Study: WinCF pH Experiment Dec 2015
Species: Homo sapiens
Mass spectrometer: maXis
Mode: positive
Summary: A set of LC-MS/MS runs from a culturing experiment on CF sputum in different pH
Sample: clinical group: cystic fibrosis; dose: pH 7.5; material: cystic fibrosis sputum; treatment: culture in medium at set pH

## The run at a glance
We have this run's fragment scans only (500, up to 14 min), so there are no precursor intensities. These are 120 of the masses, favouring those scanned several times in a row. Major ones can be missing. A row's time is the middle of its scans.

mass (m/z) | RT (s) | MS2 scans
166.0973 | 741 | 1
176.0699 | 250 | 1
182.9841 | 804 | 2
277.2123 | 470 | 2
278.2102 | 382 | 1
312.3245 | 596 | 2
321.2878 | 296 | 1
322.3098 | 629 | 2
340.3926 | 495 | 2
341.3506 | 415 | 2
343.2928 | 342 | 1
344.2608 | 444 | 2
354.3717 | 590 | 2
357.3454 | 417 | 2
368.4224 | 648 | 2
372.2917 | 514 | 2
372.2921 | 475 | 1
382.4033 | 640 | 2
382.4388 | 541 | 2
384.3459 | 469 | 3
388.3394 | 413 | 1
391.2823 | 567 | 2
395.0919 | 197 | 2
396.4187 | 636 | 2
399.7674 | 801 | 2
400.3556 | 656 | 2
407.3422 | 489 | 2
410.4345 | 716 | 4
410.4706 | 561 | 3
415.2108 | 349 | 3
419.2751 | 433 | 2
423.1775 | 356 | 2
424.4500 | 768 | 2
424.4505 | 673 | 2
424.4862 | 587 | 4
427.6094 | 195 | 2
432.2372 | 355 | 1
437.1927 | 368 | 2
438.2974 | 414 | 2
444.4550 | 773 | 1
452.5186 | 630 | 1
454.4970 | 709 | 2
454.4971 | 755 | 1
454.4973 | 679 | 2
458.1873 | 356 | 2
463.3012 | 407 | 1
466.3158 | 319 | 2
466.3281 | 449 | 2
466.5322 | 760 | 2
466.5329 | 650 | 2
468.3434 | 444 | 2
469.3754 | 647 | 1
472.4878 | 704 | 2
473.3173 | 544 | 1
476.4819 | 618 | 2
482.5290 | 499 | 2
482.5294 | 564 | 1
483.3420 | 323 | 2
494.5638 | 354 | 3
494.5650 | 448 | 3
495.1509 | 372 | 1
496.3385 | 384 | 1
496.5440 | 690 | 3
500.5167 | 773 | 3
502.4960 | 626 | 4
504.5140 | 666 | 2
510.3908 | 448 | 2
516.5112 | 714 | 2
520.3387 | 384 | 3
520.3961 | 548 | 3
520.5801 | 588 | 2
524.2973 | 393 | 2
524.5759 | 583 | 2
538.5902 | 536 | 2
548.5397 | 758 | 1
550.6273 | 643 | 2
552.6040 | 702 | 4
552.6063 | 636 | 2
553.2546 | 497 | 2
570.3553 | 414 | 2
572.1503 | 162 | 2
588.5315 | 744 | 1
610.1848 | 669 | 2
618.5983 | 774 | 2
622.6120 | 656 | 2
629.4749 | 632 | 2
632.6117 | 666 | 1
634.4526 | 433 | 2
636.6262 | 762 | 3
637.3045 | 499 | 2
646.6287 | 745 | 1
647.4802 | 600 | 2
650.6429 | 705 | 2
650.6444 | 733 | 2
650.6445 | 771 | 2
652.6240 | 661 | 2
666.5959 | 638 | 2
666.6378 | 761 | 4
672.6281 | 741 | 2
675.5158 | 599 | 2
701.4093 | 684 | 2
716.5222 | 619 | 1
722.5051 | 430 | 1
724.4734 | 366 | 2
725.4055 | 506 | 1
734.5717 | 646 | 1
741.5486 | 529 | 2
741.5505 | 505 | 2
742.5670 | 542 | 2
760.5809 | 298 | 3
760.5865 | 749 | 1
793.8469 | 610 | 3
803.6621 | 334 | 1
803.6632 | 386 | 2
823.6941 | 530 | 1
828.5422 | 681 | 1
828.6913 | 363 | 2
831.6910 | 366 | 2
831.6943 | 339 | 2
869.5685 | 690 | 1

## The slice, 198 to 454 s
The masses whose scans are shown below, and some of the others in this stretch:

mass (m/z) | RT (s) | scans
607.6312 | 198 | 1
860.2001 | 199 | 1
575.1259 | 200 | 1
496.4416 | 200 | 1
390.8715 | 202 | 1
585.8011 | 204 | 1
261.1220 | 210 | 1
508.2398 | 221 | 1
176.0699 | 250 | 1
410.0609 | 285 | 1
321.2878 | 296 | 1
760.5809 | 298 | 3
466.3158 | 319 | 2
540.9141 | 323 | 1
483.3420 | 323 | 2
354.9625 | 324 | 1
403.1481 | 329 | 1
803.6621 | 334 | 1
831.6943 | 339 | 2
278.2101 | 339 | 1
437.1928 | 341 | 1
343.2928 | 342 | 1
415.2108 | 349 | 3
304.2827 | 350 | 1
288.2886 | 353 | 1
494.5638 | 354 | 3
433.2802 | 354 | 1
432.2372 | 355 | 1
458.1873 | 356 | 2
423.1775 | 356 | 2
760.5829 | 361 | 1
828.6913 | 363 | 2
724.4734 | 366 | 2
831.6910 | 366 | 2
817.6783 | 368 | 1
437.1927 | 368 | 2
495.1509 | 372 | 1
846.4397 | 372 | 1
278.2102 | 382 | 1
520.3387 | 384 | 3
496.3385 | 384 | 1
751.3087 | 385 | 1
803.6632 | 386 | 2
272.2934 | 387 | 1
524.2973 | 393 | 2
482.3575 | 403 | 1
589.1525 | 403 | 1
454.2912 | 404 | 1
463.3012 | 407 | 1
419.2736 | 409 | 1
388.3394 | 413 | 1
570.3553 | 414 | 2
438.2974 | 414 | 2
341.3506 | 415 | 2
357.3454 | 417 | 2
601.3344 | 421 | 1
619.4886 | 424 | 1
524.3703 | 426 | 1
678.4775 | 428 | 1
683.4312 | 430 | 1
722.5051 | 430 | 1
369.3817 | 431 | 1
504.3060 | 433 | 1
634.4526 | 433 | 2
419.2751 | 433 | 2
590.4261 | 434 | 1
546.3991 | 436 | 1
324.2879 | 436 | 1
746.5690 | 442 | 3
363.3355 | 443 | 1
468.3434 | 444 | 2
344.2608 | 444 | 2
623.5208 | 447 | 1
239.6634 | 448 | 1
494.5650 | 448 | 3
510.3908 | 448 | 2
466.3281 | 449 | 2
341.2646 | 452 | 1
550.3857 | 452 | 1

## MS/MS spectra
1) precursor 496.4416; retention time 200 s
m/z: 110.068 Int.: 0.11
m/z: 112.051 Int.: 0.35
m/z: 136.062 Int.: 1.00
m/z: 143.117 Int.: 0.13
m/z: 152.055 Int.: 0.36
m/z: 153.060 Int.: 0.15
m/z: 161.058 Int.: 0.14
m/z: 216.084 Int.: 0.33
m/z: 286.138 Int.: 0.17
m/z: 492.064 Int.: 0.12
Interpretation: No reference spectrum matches. Formula: undetermined.

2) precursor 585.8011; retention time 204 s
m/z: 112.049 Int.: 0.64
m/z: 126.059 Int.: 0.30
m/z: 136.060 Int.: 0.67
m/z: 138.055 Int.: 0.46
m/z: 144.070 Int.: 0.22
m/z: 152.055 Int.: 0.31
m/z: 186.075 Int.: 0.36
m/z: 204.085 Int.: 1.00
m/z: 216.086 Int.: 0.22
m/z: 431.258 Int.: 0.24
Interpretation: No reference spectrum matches. Formula: undetermined. Small ions: 112.049 C4H6N3O+.

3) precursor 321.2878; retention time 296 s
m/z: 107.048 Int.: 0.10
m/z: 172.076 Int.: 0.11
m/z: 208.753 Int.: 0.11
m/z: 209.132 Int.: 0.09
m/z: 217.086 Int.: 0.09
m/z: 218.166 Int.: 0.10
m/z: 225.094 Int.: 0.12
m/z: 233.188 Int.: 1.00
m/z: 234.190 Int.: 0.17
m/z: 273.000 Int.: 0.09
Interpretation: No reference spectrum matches. Formula candidates: C20H37N2O+, score 0.19.

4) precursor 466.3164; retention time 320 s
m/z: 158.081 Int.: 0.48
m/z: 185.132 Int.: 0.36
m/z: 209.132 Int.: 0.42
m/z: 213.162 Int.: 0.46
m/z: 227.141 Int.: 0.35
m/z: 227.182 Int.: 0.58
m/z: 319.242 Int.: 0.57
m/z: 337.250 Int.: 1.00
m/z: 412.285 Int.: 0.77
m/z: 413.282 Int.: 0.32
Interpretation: Tentative composition C26H44NO6+. Estimated probability 0.90.
Peaks: 158.081 = C7H12NO3+; 185.132 = C14H17+; 209.132 = C16H17+; 213.162 = C16H21+; 227.141 = C16H19O+; 319.242 = C24H31+; 337.250 = C24H33O+; 412.285 = C26H38NO3+ loss of 3 H2O

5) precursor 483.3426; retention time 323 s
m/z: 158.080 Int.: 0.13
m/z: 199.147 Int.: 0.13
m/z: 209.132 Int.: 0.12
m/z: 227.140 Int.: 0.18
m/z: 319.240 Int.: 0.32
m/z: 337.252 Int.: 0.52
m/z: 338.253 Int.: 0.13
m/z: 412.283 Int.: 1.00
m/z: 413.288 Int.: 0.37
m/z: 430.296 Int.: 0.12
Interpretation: [M+NH4]+ of C26H43NO6. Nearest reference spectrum glycocholic acid, CC(CCC(=O)NCC(=O)O)C1CCC2C3C(O)CC4CC(O)CCC4(C)C3CC(O)C12C; the fit is partial, so an isomer is as likely.
Peaks: 158.080 = C7H12NO3+; 199.147 = C15H19+; 209.132 = C16H17+; 319.240 = C24H31+; 337.252 = C24H33O+; 412.283 = C26H38NO3+; 430.296 = C26H40NO4+ loss of 2 H2O + NH3

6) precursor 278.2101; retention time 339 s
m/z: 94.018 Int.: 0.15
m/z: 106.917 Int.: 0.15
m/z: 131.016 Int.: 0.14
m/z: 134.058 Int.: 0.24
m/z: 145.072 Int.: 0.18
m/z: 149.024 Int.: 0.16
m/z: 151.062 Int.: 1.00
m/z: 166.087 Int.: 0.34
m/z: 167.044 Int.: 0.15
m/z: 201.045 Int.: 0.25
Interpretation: Tentatively 2-Ethylhexyl 4-(dimethylamino)benzoate, CCCCC(CC)COC(=O)c1ccc(N(C)C)cc1 (C17H27NO2, [M+H]+). Some main peaks are unassigned, so the spectrum may be mixed.

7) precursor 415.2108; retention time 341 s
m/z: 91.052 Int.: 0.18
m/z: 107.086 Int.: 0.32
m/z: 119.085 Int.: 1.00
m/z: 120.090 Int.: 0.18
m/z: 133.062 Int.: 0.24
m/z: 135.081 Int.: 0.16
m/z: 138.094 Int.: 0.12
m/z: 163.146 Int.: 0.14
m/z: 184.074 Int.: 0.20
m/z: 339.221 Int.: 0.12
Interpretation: Tentative composition C24H31O6+. A better scan would help confirm this.

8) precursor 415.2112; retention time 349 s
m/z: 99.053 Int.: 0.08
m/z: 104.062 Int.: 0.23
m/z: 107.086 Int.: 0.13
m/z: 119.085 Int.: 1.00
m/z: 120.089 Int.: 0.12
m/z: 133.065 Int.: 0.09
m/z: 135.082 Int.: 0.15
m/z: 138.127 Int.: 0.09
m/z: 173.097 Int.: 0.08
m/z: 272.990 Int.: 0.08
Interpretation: Likely formula C24H30O6 ([M+H]+, ion C24H31O6+). A better scan would help confirm this. Estimated probability 0.75.
Peaks: 104.062 = C8H8+•; 107.086 = C8H11+; 119.085 = C9H11+; 133.065 = C9H9O+; 173.097 = C12H13O+
Candidates, with the chance of each: Dimethyldibenzylidene sorbitol, Cc1ccc(C2OC3COC(c4ccc(C)c(C)c4)OC3C(C(O)CO)O2)cc1C as [M+H]+: 0.11; COCC(Cc1ccc(OC)c(OC)c1)C(COC)Cc1cc(OC)c2c(c1)OCO2 as [M+H-H2O]+: 0.11; none of these: 0.78

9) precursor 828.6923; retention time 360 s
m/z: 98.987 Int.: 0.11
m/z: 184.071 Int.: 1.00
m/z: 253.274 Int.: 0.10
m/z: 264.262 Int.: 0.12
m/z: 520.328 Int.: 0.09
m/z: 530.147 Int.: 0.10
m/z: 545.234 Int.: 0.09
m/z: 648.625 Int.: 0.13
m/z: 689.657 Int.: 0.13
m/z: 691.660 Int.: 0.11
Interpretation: A weak lead: SM 42:3;O2, C47H91N2O6P, [M+NH4]+. Estimated probability 0.53.
Peaks: 648.625 = C42H82NO3+

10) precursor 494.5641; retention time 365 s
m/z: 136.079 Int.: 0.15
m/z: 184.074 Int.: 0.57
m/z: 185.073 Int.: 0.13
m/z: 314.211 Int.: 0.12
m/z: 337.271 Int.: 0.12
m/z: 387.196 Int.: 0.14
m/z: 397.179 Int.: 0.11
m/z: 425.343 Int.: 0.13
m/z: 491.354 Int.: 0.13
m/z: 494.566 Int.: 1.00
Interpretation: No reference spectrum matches. Formula: undetermined.

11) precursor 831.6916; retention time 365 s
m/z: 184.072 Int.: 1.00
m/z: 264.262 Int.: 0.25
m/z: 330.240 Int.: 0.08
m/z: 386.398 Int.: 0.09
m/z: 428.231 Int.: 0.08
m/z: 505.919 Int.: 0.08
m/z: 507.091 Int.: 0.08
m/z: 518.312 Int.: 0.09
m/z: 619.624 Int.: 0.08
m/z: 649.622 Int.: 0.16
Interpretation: A weak lead: SM 42:0;O4, C47H97N2O8P, [M+H-H2O]+. Estimated probability 0.57.
Peaks: 330.240 = C21H32NO2+; 386.398 = C24H52NO2+

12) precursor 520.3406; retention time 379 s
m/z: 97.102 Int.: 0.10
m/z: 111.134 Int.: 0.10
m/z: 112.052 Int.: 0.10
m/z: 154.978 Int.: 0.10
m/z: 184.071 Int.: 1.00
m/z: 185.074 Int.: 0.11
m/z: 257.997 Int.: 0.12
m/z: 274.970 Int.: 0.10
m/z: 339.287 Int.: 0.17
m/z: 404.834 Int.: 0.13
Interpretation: Probably LPC 18:2, C26H50NO7P, as [M+H]+. A better scan would help confirm this. Estimated probability 0.71.
Peaks: 97.102 = C7H13+; 339.287 = C21H39O3+

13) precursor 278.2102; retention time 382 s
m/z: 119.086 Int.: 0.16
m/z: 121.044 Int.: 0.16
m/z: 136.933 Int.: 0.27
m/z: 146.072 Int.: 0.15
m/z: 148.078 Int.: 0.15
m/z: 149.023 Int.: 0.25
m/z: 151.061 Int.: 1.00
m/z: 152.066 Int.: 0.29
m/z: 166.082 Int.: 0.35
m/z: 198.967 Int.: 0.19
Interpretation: Tentative composition C17H28NO2+. Some main peaks are unassigned, so the spectrum may be mixed.

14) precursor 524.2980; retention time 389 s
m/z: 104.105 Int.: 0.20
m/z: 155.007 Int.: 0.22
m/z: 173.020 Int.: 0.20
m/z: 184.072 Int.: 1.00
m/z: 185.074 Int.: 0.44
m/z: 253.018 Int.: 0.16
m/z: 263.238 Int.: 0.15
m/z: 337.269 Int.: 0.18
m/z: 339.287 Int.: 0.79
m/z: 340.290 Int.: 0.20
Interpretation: Tentative composition C24H47NO9P+. A better scan would help confirm this. Estimated probability 0.72.
Peaks: 104.105 = C5H14NO+; 173.020 = C3H10O6P+; 263.238 = C18H31O+; 339.287 = C21H39O3+

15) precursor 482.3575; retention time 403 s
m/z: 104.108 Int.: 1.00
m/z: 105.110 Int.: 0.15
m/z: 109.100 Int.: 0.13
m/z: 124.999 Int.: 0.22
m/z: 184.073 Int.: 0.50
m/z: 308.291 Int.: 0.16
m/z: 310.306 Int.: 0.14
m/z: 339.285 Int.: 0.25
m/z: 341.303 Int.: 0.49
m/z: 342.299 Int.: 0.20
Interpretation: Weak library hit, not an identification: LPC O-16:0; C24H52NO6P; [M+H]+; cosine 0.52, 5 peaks. Formula: undetermined. Small ions: 109.100 C8H13+, 104.108 C5H14NO+.

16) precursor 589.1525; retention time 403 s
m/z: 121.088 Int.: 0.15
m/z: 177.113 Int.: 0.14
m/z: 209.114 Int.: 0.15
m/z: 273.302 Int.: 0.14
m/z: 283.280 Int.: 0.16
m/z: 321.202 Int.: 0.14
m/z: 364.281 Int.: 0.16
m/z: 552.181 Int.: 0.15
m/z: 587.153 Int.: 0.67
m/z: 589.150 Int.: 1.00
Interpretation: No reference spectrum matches. Formula: undetermined.

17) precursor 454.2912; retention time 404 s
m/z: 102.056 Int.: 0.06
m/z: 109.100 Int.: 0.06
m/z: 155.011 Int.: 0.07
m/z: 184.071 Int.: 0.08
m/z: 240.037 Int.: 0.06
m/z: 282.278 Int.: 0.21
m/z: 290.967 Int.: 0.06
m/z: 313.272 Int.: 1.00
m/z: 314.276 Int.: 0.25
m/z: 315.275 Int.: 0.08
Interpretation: Composition C21H45NO7P+; not identified further. Estimated probability 0.93. Class: Glycerophospholipids.
Peaks: 109.100 = C8H13+; 155.011 = C3H8O5P+; 282.278 = C18H36NO+; 313.272 = C19H37O3+

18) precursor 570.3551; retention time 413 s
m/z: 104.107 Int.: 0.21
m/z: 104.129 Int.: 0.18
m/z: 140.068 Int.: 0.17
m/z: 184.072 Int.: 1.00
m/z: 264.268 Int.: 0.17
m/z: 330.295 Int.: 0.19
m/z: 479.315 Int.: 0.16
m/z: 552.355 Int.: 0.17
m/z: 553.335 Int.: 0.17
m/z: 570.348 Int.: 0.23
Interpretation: lysophosphatidylcholine; LPC 22:5; C30H52NO7P; [M+H]+.
Peaks: 104.107 = C5H14NO+; 264.268 = C18H34N+; 570.348 = C30H53NO7P+ precursor

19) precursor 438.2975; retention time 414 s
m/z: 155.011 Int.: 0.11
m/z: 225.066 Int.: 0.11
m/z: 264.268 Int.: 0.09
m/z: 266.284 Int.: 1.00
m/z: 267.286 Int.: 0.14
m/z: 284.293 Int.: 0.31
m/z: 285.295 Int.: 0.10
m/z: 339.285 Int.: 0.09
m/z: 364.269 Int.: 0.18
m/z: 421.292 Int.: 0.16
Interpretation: Tentative composition C21H45NO6P+. Estimated probability 0.70.
Peaks: 225.066 = C11H14O3P+; 264.268 = C18H34N+; 266.284 = C18H36N+; 284.293 = C18H38NO+

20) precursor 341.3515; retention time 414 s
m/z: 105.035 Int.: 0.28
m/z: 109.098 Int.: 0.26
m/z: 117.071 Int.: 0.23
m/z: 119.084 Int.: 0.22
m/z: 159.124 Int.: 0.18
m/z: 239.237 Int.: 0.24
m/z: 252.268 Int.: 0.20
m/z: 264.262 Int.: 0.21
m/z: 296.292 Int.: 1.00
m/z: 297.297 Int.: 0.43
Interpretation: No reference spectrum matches. Formula: undetermined.

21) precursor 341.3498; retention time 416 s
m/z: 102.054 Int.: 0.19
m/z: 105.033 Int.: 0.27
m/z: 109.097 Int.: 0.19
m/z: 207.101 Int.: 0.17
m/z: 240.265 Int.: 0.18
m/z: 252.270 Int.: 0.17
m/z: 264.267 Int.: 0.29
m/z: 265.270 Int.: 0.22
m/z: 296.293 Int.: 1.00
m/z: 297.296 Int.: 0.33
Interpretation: Tentative composition C21H45N2O+. The call may need more than this one scan.

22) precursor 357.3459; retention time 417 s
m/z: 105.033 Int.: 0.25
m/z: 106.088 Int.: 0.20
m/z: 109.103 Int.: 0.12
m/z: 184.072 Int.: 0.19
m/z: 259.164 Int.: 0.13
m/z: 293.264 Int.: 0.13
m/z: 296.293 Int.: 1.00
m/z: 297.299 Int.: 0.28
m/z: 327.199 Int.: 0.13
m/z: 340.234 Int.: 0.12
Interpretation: Tentative composition C21H45N2O2+. Some main peaks are unassigned, so the spectrum may be mixed.

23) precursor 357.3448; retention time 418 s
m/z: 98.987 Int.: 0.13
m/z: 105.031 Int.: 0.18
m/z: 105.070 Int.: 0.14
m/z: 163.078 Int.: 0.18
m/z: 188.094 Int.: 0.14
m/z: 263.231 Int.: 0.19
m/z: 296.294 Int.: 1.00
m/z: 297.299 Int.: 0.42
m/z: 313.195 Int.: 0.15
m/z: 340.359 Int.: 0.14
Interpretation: Tentative composition C21H45N2O2+. Some main peaks are unassigned, so the spectrum may be mixed.

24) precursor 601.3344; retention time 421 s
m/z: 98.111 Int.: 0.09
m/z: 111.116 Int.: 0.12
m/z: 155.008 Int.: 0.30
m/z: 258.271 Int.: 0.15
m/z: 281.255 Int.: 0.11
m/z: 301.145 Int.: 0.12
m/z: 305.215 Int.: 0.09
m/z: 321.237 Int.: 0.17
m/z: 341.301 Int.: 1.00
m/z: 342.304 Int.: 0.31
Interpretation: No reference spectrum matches. Formula: undetermined. Small ions: 111.116 C8H15+.

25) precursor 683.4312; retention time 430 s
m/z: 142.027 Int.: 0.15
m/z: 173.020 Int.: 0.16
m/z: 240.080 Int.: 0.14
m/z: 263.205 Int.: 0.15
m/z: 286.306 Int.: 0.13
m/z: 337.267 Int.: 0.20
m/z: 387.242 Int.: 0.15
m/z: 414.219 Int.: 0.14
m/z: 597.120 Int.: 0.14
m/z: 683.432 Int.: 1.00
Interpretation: Tentative composition C35H64NaO11+. This ion alone may not settle the call.

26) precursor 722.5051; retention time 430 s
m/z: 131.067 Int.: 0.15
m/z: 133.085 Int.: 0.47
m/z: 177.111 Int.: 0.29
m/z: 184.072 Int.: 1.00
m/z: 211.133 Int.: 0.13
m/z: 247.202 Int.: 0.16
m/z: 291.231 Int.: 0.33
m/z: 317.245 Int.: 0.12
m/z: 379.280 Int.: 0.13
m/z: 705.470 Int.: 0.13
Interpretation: Precursor ion composition C41H73NO7P+; no structure assigned.
Peaks: 211.133 = C12H19O3+; 291.231 = C19H31O2+; 317.245 = C21H33O2+

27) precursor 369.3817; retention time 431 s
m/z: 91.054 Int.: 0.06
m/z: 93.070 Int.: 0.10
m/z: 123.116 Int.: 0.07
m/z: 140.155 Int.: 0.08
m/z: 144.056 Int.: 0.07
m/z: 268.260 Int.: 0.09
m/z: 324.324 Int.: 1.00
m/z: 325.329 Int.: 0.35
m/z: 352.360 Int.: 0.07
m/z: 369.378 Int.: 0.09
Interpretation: Likely formula C23H48N2O ([M+H]+, ion C23H49N2O+). Estimated probability 0.90.
Peaks: 91.054 = C7H7+; 93.070 = C7H9+; 123.116 = C9H15+; 324.324 = C21H42NO+ loss of C2H7N; 369.378 = C23H49N2O+ precursor
Candidates for C23H48N2O [M+H]+, with the chance of each: Stearamidopropyl dimethylamine, CCCCCCCCCCCCCCCCCC(=O)NCCCN(C)C: 0.31; N-[3-(dimethylamino)propyl]-16-methylheptadecanamide, CC(C)CCCCCCCCCCCCCCC(=O)NCCCN(C)C: 0.13; N-[1-(dimethylamino)propan-2-yl]octadecanamide, CCCCCCCCCCCCCCCCCC(=O)NC(C)CN(C)C: 0.04; none of these: 0.52

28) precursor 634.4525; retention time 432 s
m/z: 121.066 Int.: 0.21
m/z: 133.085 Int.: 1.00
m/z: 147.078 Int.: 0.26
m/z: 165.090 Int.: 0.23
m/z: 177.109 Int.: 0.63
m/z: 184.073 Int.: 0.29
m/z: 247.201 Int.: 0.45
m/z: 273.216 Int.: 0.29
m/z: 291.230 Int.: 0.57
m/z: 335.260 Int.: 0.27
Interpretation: Tentative composition C33H64NO10+. A better scan would help confirm this.

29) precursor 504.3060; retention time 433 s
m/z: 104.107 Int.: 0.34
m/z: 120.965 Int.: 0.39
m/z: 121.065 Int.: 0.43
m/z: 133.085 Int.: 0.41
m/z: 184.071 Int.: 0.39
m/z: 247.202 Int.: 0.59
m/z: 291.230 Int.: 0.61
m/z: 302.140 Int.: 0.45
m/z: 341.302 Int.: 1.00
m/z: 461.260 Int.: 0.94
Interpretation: A weak lead: LPE 18:0, C23H48NO7P, [M+Na]+. A better scan would help confirm this. Estimated probability 0.52.
Peaks: 104.107 = C5H14NO+; 121.065 = C8H9O+; 133.085 = C6H13O3+; 247.202 = C15H28NaO+; 291.230 = C17H32NaO2+; 341.302 = C21H41O3+; 461.260 = C21H43NaO7P+ loss of C2H5N

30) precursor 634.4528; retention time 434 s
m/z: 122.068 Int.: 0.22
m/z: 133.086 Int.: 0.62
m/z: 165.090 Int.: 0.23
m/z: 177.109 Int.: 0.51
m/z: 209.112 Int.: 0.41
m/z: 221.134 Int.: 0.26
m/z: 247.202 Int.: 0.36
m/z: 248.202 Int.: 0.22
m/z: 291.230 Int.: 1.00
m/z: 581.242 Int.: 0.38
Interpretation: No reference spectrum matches. Formula: undetermined. Small ions: 133.086 C6H13O3+.

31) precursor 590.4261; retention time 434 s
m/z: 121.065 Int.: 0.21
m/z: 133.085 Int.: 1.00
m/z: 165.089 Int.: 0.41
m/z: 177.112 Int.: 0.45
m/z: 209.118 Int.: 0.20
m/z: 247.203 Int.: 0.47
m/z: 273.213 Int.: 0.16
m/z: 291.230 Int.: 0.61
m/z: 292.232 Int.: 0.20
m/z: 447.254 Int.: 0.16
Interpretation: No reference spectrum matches. Formula: undetermined. Small ions: 121.065 C8H9O+.

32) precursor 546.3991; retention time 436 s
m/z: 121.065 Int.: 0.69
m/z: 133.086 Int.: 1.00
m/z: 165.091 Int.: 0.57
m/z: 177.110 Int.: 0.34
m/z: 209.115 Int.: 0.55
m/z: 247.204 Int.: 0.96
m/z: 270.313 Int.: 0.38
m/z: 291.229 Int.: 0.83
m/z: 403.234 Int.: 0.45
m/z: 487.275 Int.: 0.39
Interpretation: Tentative composition C29H56NO8+. Estimated probability 0.57.
Peaks: 121.065 = C8H9O+; 165.091 = C10H13O2+; 209.115 = C12H17O3+; 247.204 = C17H27O+; 270.313 = C18H40N+; 291.229 = C19H31O2+; 403.234 = C20H35O8+

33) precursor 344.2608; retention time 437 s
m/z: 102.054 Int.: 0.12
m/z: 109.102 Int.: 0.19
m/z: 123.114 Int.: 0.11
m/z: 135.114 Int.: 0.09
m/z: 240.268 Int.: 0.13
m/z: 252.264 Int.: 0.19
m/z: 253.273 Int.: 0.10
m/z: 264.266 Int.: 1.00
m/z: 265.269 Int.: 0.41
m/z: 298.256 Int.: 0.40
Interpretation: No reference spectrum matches. Formula: undetermined. Precursor loses CH2O2 to 298.256. Small ions: 102.054 C4H8NO2+.

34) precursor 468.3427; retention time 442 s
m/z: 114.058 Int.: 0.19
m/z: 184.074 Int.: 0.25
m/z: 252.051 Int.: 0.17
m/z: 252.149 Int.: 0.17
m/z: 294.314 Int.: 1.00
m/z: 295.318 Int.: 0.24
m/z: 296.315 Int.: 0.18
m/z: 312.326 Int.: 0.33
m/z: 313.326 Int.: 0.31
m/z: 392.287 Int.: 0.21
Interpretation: Tentative composition C30H46NO3+. A better scan would help confirm this. Some main peaks are unassigned, so the spectrum may be mixed.

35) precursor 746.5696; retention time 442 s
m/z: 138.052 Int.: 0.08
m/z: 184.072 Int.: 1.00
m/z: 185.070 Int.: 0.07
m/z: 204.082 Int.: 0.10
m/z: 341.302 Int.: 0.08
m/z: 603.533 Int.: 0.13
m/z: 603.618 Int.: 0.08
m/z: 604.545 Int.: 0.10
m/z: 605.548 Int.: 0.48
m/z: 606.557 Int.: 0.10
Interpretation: Tentative composition C41H81NO8P+. Estimated probability 0.81. Class: Glycerophospholipids.
Peaks: 341.302 = C21H41O3+; 603.533 = C39H71O4+; 605.548 = C39H73O4+; 606.557 = C35H77NO4P+

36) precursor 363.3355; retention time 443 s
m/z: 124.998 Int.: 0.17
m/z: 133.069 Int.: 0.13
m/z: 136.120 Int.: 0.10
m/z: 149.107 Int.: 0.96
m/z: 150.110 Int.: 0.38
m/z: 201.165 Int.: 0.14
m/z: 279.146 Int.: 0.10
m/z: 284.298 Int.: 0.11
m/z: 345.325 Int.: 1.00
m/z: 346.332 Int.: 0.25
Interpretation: Tentative composition C23H43N2O+. Estimated probability 0.59.
Peaks: 149.107 = C9H13N2+; 345.325 = C23H41N2+ loss of H2O; 346.332 = C23H42N2+•

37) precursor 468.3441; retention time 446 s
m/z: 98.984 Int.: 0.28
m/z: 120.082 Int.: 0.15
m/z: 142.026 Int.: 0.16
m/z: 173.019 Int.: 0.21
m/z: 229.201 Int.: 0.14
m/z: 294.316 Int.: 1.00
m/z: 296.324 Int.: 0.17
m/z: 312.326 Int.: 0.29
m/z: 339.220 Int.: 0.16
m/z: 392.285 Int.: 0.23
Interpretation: Tentative composition C30H46NO3+. A better scan would help confirm this. Some main peaks are unassigned, so the spectrum may be mixed.

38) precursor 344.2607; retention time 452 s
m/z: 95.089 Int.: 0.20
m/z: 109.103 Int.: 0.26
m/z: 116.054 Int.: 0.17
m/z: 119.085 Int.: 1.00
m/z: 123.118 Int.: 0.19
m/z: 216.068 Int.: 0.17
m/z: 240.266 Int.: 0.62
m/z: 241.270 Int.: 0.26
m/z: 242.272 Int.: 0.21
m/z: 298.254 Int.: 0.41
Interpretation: Composition C19H38NO2S+; not identified further. A better scan would help confirm this.

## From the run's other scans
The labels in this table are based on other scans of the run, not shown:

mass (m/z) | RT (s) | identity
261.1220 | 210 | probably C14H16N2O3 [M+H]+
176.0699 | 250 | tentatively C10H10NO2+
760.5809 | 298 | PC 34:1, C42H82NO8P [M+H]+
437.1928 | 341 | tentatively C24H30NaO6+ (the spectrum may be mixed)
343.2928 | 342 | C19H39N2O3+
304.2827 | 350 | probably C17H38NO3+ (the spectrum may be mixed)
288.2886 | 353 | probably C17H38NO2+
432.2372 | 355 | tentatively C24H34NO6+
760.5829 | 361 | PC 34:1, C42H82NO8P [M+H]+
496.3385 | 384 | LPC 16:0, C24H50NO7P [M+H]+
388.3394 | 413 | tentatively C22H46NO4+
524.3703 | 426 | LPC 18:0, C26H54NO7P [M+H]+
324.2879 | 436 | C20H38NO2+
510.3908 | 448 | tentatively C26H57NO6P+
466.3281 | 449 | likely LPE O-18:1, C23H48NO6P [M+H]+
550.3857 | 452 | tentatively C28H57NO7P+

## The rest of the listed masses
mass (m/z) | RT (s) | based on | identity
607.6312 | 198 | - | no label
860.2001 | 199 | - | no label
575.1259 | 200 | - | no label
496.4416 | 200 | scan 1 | no label
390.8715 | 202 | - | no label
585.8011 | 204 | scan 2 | no label
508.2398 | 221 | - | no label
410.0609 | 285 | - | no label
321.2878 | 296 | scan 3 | no label
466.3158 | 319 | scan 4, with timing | probably [M+H]+ of the molecule that gives 483.3420 (tentatively glycocholic acid or an isomer)
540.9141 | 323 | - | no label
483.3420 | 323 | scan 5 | tentatively glycocholic acid or an isomer, C26H43NO6 [M+NH4]+
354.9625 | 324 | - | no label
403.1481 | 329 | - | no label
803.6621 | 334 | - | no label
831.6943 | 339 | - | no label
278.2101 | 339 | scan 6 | tentatively 2-Ethylhexyl 4-(dimethylamino)benzoate, C17H27NO2 [M+H]+ (the spectrum may be mixed)
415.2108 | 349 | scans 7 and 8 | probably C24H30O6 [M+H]+
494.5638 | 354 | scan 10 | no label
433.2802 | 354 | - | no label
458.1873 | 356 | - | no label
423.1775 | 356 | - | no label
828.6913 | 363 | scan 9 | tentatively SM 42:3;O2, C47H91N2O6P [M+NH4]+
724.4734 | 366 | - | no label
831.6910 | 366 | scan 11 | tentatively SM 42:0;O4, C47H97N2O8P [M+H-H2O]+
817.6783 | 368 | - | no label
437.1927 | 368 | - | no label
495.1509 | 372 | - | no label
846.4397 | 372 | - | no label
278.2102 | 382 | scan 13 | tentatively C17H28NO2+ (the spectrum may be mixed)
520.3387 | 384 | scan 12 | likely LPC 18:2, C26H50NO7P [M+H]+
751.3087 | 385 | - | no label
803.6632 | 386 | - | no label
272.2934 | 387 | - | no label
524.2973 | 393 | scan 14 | tentatively C24H47NO9P+
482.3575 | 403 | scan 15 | no label
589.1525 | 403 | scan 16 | no label
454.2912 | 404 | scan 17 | C21H45NO7P+
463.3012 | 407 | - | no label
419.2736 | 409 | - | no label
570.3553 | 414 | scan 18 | LPC 22:5, C30H52NO7P [M+H]+
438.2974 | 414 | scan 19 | tentatively C21H45NO6P+
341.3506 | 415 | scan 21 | tentatively C21H45N2O+
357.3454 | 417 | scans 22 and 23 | tentatively C21H45N2O2+ (the spectrum may be mixed)
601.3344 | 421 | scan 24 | no label
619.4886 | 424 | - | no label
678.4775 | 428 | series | probably a PEG-type polymer or detergent, in a series with steps of C2H4O
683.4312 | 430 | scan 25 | tentatively C35H64NaO11+
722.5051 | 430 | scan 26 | C41H73NO7P+, in a PEG-type series, so probably a contaminant
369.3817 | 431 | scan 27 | probably C23H48N2O [M+H]+
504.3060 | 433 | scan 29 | tentatively LPE 18:0, C23H48NO7P [M+Na]+
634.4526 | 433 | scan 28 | tentatively C33H64NO10+, in a PEG-type series, so probably a contaminant
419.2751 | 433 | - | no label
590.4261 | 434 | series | probably a PEG-type polymer or detergent, in a series with steps of C2H4O
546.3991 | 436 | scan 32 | tentatively C29H56NO8+, in a PEG-type series, so probably a contaminant
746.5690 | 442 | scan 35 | tentatively C41H81NO8P+
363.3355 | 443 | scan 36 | tentatively C23H43N2O+
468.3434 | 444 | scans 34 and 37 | tentatively C30H46NO3+ (the spectrum may be mixed)
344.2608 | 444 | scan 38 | probably C19H38NO2S+
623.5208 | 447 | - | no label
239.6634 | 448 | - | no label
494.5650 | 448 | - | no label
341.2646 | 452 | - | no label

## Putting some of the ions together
- At 323 s, 2 masses probably come from one molecule, tentatively glycocholic acid or an isomer (C26H43NO6): 483.3420 [M+NH4]+ and 466.3158 [M+H]+.